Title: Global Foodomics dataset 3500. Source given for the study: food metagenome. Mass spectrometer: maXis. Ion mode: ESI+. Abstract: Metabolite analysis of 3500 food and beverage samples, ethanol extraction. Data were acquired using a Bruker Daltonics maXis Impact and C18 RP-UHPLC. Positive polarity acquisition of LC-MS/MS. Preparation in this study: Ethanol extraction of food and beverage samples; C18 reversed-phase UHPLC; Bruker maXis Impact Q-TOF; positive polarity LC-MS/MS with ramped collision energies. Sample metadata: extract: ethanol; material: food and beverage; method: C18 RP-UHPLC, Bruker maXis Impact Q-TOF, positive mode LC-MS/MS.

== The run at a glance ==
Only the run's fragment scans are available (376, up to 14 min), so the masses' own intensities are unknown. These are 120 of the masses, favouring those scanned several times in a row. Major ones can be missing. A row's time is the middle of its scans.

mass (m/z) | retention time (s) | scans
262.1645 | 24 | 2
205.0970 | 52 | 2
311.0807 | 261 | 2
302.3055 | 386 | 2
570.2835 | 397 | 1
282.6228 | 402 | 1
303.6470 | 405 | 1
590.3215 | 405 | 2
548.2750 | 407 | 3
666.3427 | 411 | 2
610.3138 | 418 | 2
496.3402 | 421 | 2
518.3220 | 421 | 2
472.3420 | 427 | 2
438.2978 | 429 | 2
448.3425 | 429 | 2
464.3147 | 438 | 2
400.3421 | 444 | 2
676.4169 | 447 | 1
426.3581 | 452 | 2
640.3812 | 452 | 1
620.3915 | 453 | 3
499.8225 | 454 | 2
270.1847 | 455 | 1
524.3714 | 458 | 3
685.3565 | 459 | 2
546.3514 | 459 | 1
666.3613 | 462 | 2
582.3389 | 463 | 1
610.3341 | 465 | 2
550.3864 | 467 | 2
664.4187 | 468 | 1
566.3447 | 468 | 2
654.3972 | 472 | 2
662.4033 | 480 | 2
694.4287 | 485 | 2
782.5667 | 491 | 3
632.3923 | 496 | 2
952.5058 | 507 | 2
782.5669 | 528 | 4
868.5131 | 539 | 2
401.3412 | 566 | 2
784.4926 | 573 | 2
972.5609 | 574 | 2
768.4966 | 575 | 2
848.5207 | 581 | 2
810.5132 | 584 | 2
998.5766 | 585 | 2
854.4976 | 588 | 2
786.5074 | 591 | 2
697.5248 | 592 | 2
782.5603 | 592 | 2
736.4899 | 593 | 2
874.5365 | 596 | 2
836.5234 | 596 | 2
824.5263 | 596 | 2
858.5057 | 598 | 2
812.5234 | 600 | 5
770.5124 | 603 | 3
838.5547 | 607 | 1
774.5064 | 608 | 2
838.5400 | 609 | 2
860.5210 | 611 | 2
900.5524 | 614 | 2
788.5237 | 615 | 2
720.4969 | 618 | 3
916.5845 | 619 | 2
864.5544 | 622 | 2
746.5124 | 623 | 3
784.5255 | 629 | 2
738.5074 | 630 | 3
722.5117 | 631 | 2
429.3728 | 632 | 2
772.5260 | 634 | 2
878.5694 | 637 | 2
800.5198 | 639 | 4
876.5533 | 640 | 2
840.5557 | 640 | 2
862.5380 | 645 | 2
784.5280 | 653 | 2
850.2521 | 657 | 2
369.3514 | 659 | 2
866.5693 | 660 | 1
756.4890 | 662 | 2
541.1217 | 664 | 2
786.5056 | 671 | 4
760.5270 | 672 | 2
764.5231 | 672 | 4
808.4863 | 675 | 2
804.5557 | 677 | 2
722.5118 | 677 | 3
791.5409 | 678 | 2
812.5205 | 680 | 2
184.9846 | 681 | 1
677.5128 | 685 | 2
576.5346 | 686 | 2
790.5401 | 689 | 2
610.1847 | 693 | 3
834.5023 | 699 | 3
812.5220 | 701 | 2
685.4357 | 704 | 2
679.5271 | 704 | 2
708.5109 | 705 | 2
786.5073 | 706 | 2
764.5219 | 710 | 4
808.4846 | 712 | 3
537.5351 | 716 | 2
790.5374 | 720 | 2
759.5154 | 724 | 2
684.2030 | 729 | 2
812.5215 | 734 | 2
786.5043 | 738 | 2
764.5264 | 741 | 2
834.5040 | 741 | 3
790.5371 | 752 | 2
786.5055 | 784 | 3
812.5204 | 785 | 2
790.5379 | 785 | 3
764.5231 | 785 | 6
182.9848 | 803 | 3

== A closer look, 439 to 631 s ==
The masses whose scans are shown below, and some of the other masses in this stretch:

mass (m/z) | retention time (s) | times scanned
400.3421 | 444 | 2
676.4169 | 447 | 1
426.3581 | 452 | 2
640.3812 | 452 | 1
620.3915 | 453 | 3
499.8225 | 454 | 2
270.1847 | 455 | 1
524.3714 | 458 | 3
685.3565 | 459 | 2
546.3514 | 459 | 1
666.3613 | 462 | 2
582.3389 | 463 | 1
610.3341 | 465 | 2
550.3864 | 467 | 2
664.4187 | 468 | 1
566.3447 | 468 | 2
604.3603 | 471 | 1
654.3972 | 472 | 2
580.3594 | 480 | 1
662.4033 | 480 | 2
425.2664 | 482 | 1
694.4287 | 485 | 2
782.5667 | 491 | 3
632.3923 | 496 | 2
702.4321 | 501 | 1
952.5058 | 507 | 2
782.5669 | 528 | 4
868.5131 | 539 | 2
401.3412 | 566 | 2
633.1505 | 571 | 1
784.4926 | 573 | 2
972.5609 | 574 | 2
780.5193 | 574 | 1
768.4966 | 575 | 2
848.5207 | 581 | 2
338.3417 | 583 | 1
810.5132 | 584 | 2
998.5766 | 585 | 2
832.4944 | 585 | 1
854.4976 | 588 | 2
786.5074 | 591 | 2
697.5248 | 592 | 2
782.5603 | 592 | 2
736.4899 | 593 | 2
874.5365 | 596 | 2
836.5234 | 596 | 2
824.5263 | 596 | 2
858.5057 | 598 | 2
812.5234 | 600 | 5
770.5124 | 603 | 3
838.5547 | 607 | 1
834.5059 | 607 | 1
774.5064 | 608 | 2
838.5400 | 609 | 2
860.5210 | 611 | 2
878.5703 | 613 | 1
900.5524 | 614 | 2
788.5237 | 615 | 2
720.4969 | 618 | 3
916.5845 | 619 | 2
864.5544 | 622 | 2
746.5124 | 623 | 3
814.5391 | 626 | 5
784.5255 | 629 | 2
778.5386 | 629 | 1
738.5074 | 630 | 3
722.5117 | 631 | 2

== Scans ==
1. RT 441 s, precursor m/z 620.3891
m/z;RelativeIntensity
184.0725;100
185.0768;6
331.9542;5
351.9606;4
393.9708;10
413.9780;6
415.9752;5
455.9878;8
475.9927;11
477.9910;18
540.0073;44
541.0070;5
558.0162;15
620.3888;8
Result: Ion formula probably C31H59NO9P+.

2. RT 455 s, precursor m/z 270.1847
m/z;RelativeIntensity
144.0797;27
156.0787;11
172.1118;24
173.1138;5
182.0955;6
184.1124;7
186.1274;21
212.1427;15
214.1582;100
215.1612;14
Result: Ion C18H24NO+, likely [M+H]+ of C18H23NO; structure open.
Annotated peaks: 144.0797 C10H10N+ (loss of C8H14O) | 172.1118 C12H14N+ (loss of C6H10O) | 182.0955 C13H12N+ (loss of C5H12O) | 184.1124 C13H14N+ (loss of C5H10O) | 186.1274 C13H16N+ (loss of C5H8O) | 212.1427 C15H18N+ (loss of C3H6O) | 214.1582 C15H20N+ (loss of C3H4O)

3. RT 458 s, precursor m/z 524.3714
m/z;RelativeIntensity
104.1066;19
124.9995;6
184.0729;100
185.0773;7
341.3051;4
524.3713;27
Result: Lipid: LPC 18:0 (C26H54NO7P, [M+H]+).
Annotated peaks: 104.1066 C5H14NO+ | 124.9995 C2H6O4P+ | 341.3051 C21H41O3+ (loss of C5H14NO4P) | 524.3713 C26H55NO7P+ (precursor)

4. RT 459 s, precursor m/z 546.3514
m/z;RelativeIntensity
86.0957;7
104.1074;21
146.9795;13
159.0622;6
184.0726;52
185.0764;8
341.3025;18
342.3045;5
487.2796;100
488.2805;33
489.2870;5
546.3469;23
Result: Comes out with scan 3, and the two masses fit one molecule, C26H54NO7P, as [M+H]+ there and [M+Na]+ here. A weak lead: LPC 18:0, C26H54NO7P, [M+Na]+.
Annotated peaks: 86.0957 C5H12N+ | 104.1074 C5H14NO+ | 159.0622 C5H12NaO4+ | 341.3025 C21H41O3+ | 487.2796 C23H45NaO7P+ (loss of C3H9N) | 546.3469 C26H54NNaO7P+ (precursor)

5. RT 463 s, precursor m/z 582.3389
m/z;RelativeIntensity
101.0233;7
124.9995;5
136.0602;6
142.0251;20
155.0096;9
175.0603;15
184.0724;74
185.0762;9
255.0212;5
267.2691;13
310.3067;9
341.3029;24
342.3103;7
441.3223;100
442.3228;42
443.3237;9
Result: Ion formula C27H53NO10P+; adduct and structure open.

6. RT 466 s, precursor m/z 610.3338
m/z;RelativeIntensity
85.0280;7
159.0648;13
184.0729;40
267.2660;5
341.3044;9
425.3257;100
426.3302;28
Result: A weak lead: PS 22:1;O, C28H52NO11P, [M+H]+.
Annotated peaks: 85.0280 C4H5O2+ | 159.0648 C7H11O4+ | 267.2660 C18H35O+ | 341.3044 C21H41O3+ | 425.3257 C25H45O5+ (loss of C3H8NO6P)

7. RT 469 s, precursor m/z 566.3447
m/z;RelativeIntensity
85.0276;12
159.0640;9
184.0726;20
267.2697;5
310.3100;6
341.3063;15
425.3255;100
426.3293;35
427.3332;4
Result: Ion formula C27H53NO9P+; adduct and structure open.
Annotated peaks: 85.0276 C4H5O2+ | 159.0640 C7H11O4+ | 310.3100 C20H40NO+ | 341.3063 C24H39N+• | 425.3255 C25H45O5+ (loss of C2H8NO4P)

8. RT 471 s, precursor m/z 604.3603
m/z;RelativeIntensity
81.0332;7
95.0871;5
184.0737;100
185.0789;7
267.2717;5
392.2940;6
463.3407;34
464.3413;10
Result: Losses from the precursor: C2H8NO4P to 463.3407. Low-mass fragments fit 81.0332 C5H5O+. No confident formula. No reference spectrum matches.

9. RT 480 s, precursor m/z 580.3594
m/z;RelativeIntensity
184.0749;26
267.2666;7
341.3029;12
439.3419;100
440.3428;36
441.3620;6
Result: Ion formula C28H55NO9P+; adduct and structure open.
Annotated peaks: 267.2666 C18H35O+ | 341.3029 C21H41O3+ | 439.3419 C26H47O5+ (loss of C2H8NO4P)

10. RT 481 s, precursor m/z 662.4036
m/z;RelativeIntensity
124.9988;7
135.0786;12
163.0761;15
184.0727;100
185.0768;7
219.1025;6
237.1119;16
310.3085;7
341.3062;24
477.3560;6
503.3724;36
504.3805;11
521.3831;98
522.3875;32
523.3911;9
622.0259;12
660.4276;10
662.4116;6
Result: Ion formula C33H61NO10P+; adduct and structure open.
Annotated peaks: 124.9988 C2H6O4P+ | 237.1119 C13H17O4+ | 310.3085 C20H40NO+ | 341.3062 C24H39N+• | 477.3560 C29H49O5+ (loss of C4H12NO5P) | 503.3724 C31H51O5+ | 504.3805 C27H55NO5P+ (loss of C6H6O5) | 521.3831 C31H53O6+ (loss of C2H8NO4P)

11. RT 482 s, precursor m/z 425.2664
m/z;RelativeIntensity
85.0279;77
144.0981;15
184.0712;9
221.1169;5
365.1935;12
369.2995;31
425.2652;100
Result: Ion C20H42O7P+, likely [M+H]+ of C20H41O7P; structure open. A better scan would help confirm this.
Ranked candidates for C20H41O7P [M+H]+: CCCCCCCCCCCCCCCC(=O)OCC(O)COP(=O)(O)OC (31%) | CCCCCCCCCC(=O)OC(CCCCCC)COP(=O)(O)OCCO (3%) | something else (66%)
Annotated peaks: 85.0279 C4H5O2+ | 221.1169 C13H17O3+ | 425.2652 C20H42O7P+ (precursor)

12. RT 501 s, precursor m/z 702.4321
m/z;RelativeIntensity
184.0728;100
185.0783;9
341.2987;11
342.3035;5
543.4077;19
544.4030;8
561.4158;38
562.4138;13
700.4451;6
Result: Ion formula probably C36H65NO10P+.
Annotated peaks: 561.4158 C34H57O6+ (loss of C2H8NO4P) | 562.4138 C34H59O4P+•

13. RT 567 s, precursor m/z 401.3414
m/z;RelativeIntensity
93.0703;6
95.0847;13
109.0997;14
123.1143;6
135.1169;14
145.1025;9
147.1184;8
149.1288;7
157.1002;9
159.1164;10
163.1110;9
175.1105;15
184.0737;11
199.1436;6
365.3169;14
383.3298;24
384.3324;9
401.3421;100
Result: Losses from the precursor: H2O to 383.3298. Low-mass fragments fit 159.1164 C12H15+, 157.1002 C12H13+, 135.1169 C10H15+, 95.0847 C7H11+, 93.0703 C7H9+. No confident formula. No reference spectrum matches.

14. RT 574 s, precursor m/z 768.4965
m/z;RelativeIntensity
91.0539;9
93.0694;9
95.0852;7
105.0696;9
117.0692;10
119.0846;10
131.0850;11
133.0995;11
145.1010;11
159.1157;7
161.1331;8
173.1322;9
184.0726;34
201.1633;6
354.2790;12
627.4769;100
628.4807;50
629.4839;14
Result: Ion formula probably C45H71NO7P+.
Annotated peaks: 91.0539 C7H7+ | 93.0694 C7H9+ | 95.0852 C7H11+ | 105.0696 C8H9+ | 117.0692 C9H9+ | 119.0846 C9H11+ | 131.0850 C10H11+ | 145.1010 C11H13+ | 159.1157 C12H15+ | 173.1322 C13H17+ | 201.1633 C15H21+ | 354.2790 C24H36NO+ | 627.4769 C43H63O3+ (loss of C2H8NO4P)

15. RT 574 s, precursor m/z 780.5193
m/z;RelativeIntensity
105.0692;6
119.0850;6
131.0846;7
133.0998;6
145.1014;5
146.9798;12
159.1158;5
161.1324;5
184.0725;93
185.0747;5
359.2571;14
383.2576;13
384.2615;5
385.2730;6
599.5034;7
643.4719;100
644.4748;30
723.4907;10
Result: Likely the lipid PS O-37:6 (C43H74NO9P, [M+H]+).
Annotated peaks: 105.0692 C8H9+ | 119.0850 C9H11+ | 131.0846 C10H11+ | 133.0998 C10H13+ | 145.1014 C11H13+ | 146.9798 C3HNO6+• | 159.1158 C12H15+ | 161.1324 C12H17+ | 359.2571 C23H35O3+ | 383.2576 C25H35O3+ | 385.2730 C25H37O3+ | 599.5034 C39H67O4+ (loss of C4H8NO5P) | 643.4719 C39H66NO4P+• | 723.4907 C41H72O8P+ (loss of C2H3NO)

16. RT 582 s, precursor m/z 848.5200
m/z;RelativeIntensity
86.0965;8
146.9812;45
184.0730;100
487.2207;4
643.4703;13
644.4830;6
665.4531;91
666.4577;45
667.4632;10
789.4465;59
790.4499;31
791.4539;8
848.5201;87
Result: Ion formula C48H76NNaO8P+; adduct and structure open.
Annotated peaks: 86.0965 C5H12N+ | 146.9812 C2H5NaO4P+ | 789.4465 C45H67NaO8P+ (loss of C3H9N) | 790.4499 C45H68NaO8P+• | 848.5201 C48H76NNaO8P+ (precursor)

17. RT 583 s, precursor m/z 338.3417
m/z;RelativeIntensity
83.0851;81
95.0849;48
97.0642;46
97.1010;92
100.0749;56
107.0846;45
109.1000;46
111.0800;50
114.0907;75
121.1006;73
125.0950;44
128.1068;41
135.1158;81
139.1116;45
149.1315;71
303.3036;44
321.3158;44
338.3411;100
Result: Ion C22H44NO+, likely [M+H]+ of C22H43NO; structure open.
Annotated peaks: 83.0851 C6H11+ | 95.0849 C7H11+ | 97.0642 C6H9O+ | 97.1010 C7H13+ | 100.0749 C5H10NO+ | 107.0846 C8H11+ | 109.1000 C8H13+ | 111.0800 C7H11O+ | 114.0907 C6H12NO+ | 121.1006 C9H13+ | 125.0950 C8H13O+ | 128.1068 C7H14NO+ | 135.1158 C10H15+ | 139.1116 C9H15O+ (loss of C13H29N) | 149.1315 C11H17+ | 303.3036 C22H39+ (loss of H2O + NH3) | 338.3411 C22H44NO+ (precursor)

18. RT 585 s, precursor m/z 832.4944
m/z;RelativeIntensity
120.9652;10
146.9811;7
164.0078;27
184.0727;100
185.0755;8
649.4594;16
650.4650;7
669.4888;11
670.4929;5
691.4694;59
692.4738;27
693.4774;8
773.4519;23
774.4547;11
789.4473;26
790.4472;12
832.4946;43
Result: Ion formula C47H72NNaO8P+; adduct and structure open. Likely class: Glycerophospholipids.
Annotated peaks: 146.9811 C2H5NaO4P+ | 164.0078 C2H8NNaO4P+ | 669.4888 C45H65O4+ (loss of C2H7NNaO4P) | 789.4473 C45H67NaO8P+ (loss of C2H5N) | 832.4946 C47H72NNaO8P+ (precursor)

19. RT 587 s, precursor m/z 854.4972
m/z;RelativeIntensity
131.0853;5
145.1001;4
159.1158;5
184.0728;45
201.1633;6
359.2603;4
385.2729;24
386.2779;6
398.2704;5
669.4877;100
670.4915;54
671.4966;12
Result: Level 3: PS 42:11 | C48H72NO10P | [M+H]+.
Annotated peaks: 131.0853 C10H11+ | 145.1001 C11H13+ | 159.1158 C12H15+ | 201.1633 C15H21+ | 385.2729 C25H37O3+ | 670.4915 C41H69NO4P+ (loss of C7H4O6)

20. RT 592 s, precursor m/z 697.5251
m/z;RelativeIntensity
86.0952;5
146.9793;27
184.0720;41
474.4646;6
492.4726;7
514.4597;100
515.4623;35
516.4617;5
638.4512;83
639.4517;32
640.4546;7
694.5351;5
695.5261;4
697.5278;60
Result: Losses from the precursor: C3H9N to 638.4512. Tentative formulas, best first: C37H75N2NaO6P+, score 0.09. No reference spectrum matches. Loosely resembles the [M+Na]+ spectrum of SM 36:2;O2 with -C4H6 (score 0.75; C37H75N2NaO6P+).

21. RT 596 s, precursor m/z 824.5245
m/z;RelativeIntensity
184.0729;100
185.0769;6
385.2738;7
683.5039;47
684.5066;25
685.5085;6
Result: Ion formula probably C46H76NNaO8P+. A better scan would help confirm this.
Annotated peaks: 385.2738 C25H37O3+

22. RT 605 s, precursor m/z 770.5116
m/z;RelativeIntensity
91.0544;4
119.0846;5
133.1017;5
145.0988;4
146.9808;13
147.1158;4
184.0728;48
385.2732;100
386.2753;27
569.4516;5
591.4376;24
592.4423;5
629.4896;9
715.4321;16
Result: Ion formula probably C45H73NO7P+.
Annotated peaks: 91.0544 C7H7+ | 119.0846 C9H11+ | 147.1158 C11H15+ | 385.2732 C25H37O3+ | 629.4896 C43H65O3+ (loss of C2H8NO4P)

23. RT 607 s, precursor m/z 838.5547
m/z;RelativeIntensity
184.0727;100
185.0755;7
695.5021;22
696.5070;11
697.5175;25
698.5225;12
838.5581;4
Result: Ion formula probably C44H82NNaO10P+. This ion alone may not settle the call.

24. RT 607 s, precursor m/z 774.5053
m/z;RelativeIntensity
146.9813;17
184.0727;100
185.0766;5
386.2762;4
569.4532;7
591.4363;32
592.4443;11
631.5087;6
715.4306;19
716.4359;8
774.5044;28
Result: Ion formula C42H74NNaO8P+; adduct and structure open.
Annotated peaks: 146.9813 C2H5NaO4P+ | 386.2762 C19H42NNaO3P+ | 715.4306 C39H65NaO8P+ (loss of C3H9N) | 774.5044 C42H74NNaO8P+ (precursor)

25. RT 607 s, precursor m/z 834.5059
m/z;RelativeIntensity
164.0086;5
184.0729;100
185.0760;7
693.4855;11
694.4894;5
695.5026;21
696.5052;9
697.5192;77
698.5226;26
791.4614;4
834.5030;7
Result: Ion formula C47H74NNaO8P+; adduct and structure open. This ion alone may not settle the call.
Annotated peaks: 164.0086 C2H8NNaO4P+ | 695.5026 C43H70NO4P+• | 791.4614 C45H69NaO8P+ (loss of C2H5N) | 834.5030 C47H74NNaO8P+ (precursor)

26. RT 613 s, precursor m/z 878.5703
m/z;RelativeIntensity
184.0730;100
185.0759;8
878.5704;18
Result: Level 3: PC 44:12 | C52H80NO8P | [M+H]+. Only the total of carbons and double bonds is known.

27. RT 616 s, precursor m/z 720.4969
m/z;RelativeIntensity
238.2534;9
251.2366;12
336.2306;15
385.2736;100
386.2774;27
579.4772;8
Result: [M+H]+ of PE O-36:7, C41H70NO7P.
Annotated peaks: 251.2366 C17H31O+ | 336.2306 C23H30NO+ | 385.2736 C25H37O3+ | 579.4772 C39H63O3+ (loss of C2H8NO4P)

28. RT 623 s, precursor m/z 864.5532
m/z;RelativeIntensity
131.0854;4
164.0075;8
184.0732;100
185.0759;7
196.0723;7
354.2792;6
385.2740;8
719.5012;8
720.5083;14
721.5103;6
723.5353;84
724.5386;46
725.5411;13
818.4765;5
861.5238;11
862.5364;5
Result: Ion formula C51H79NO8P+; adduct and structure open. Likely class: Glycerophospholipids.
Annotated peaks: 131.0854 C10H11+ | 196.0723 C6H15NO4P+ | 354.2792 C24H36NO+ | 385.2740 C25H37O3+ | 720.5083 C45H71NO4P+ (loss of C6H8O4) | 723.5353 C49H71O4+ (loss of C2H8NO4P) | 724.5386 C45H75NO4P+ (loss of C6H4O4)

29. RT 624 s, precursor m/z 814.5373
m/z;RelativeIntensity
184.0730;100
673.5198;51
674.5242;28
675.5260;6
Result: Ion formula C47H77NO8P+; adduct and structure open.
Annotated peaks: 673.5198 C45H69O4+ (loss of C2H8NO4P) | 674.5242 C41H73NO4P+ (loss of C6H4O4)

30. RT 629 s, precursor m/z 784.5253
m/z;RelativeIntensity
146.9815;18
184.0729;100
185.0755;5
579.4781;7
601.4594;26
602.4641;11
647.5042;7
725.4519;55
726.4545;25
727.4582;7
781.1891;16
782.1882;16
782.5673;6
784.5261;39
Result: Ion formula probably C44H76NNaO7P+.
Annotated peaks: 146.9815 C2H5NaO4P+ | 647.5042 C43H67O4+ | 725.4519 C41H67NaO7P+ (loss of C3H9N) | 784.5261 C44H76NNaO7P+ (precursor)

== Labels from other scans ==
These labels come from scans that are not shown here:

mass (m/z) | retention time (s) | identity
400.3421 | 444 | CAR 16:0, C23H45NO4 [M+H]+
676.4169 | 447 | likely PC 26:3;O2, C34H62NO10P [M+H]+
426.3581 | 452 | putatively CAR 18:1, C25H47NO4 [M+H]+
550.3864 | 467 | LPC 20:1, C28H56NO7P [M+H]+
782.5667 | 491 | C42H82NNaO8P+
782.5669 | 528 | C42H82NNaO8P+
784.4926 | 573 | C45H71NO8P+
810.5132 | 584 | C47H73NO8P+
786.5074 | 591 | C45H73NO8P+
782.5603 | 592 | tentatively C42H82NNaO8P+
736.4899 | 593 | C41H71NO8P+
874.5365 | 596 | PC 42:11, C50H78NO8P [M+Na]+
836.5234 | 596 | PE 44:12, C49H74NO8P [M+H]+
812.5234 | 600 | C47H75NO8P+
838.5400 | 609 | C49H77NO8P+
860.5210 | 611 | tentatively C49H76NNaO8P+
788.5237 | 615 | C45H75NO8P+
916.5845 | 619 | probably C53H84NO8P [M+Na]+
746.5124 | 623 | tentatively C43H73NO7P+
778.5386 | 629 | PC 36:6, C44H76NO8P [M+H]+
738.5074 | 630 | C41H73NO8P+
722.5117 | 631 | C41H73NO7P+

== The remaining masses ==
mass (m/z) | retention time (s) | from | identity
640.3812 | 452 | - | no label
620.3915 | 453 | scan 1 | tentatively C31H59NO9P+
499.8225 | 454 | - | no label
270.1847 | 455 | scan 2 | probably C18H23NO [M+H]+
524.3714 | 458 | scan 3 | LPC 18:0, C26H54NO7P [M+H]+
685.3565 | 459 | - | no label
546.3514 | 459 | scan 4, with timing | probably [M+Na]+ of the molecule that gives 524.3714 (LPC 18:0)
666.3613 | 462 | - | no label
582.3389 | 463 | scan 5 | probably C27H53NO10P+
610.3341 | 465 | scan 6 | tentatively PS 22:1;O, C28H52NO11P [M+H]+
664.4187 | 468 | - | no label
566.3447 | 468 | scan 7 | C27H53NO9P+
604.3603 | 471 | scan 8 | no label
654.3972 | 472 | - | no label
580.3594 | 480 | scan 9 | C28H55NO9P+
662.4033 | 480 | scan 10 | C33H61NO10P+
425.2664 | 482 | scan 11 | probably C20H41O7P [M+H]+
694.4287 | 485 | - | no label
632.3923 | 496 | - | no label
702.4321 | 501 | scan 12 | tentatively C36H65NO10P+
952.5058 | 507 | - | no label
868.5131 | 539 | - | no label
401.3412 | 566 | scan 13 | no label
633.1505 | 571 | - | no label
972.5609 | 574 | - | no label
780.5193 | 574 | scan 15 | likely PS O-37:6, C43H74NO9P [M+H]+
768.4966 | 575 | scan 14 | tentatively C45H71NO7P+
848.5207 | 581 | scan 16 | C48H76NNaO8P+
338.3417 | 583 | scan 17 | probably C22H43NO [M+H]+
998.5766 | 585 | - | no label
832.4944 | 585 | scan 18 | C47H72NNaO8P+
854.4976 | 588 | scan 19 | PS 42:11, C48H72NO10P [M+H]+
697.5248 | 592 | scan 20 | no label
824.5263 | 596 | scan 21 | tentatively C46H76NNaO8P+
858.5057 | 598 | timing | probably [M+Na]+ of the molecule that gives 836.5234 (PE 44:12)
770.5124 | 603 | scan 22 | tentatively C45H73NO7P+
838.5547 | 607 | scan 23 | tentatively C44H82NNaO10P+
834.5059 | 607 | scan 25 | probably C47H74NNaO8P+
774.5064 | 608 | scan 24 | C42H74NNaO8P+
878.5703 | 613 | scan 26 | PC 44:12, C52H80NO8P [M+H]+
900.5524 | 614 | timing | probably [M+Na]+ of the molecule that gives 878.5703 (PC 44:12)
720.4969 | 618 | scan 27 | PE O-36:7, C41H70NO7P [M+H]+
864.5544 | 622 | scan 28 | C51H79NO8P+
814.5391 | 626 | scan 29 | C47H77NO8P+
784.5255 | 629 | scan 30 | tentatively C44H76NNaO7P+

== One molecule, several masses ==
- At 458 s, 2 masses probably come from one molecule, LPC 18:0 (C26H54NO7P): 524.3714 [M+H]+ and 546.3514 [M+Na]+.
- At 596 s, 2 masses probably come from one molecule, PE 44:12 (C49H74NO8P): 836.5234 [M+H]+ and 858.5057 [M+Na]+.
- At 613 s, 2 masses probably come from one molecule, PC 44:12 (C52H80NO8P): 878.5703 [M+H]+ and 900.5524 [M+Na]+.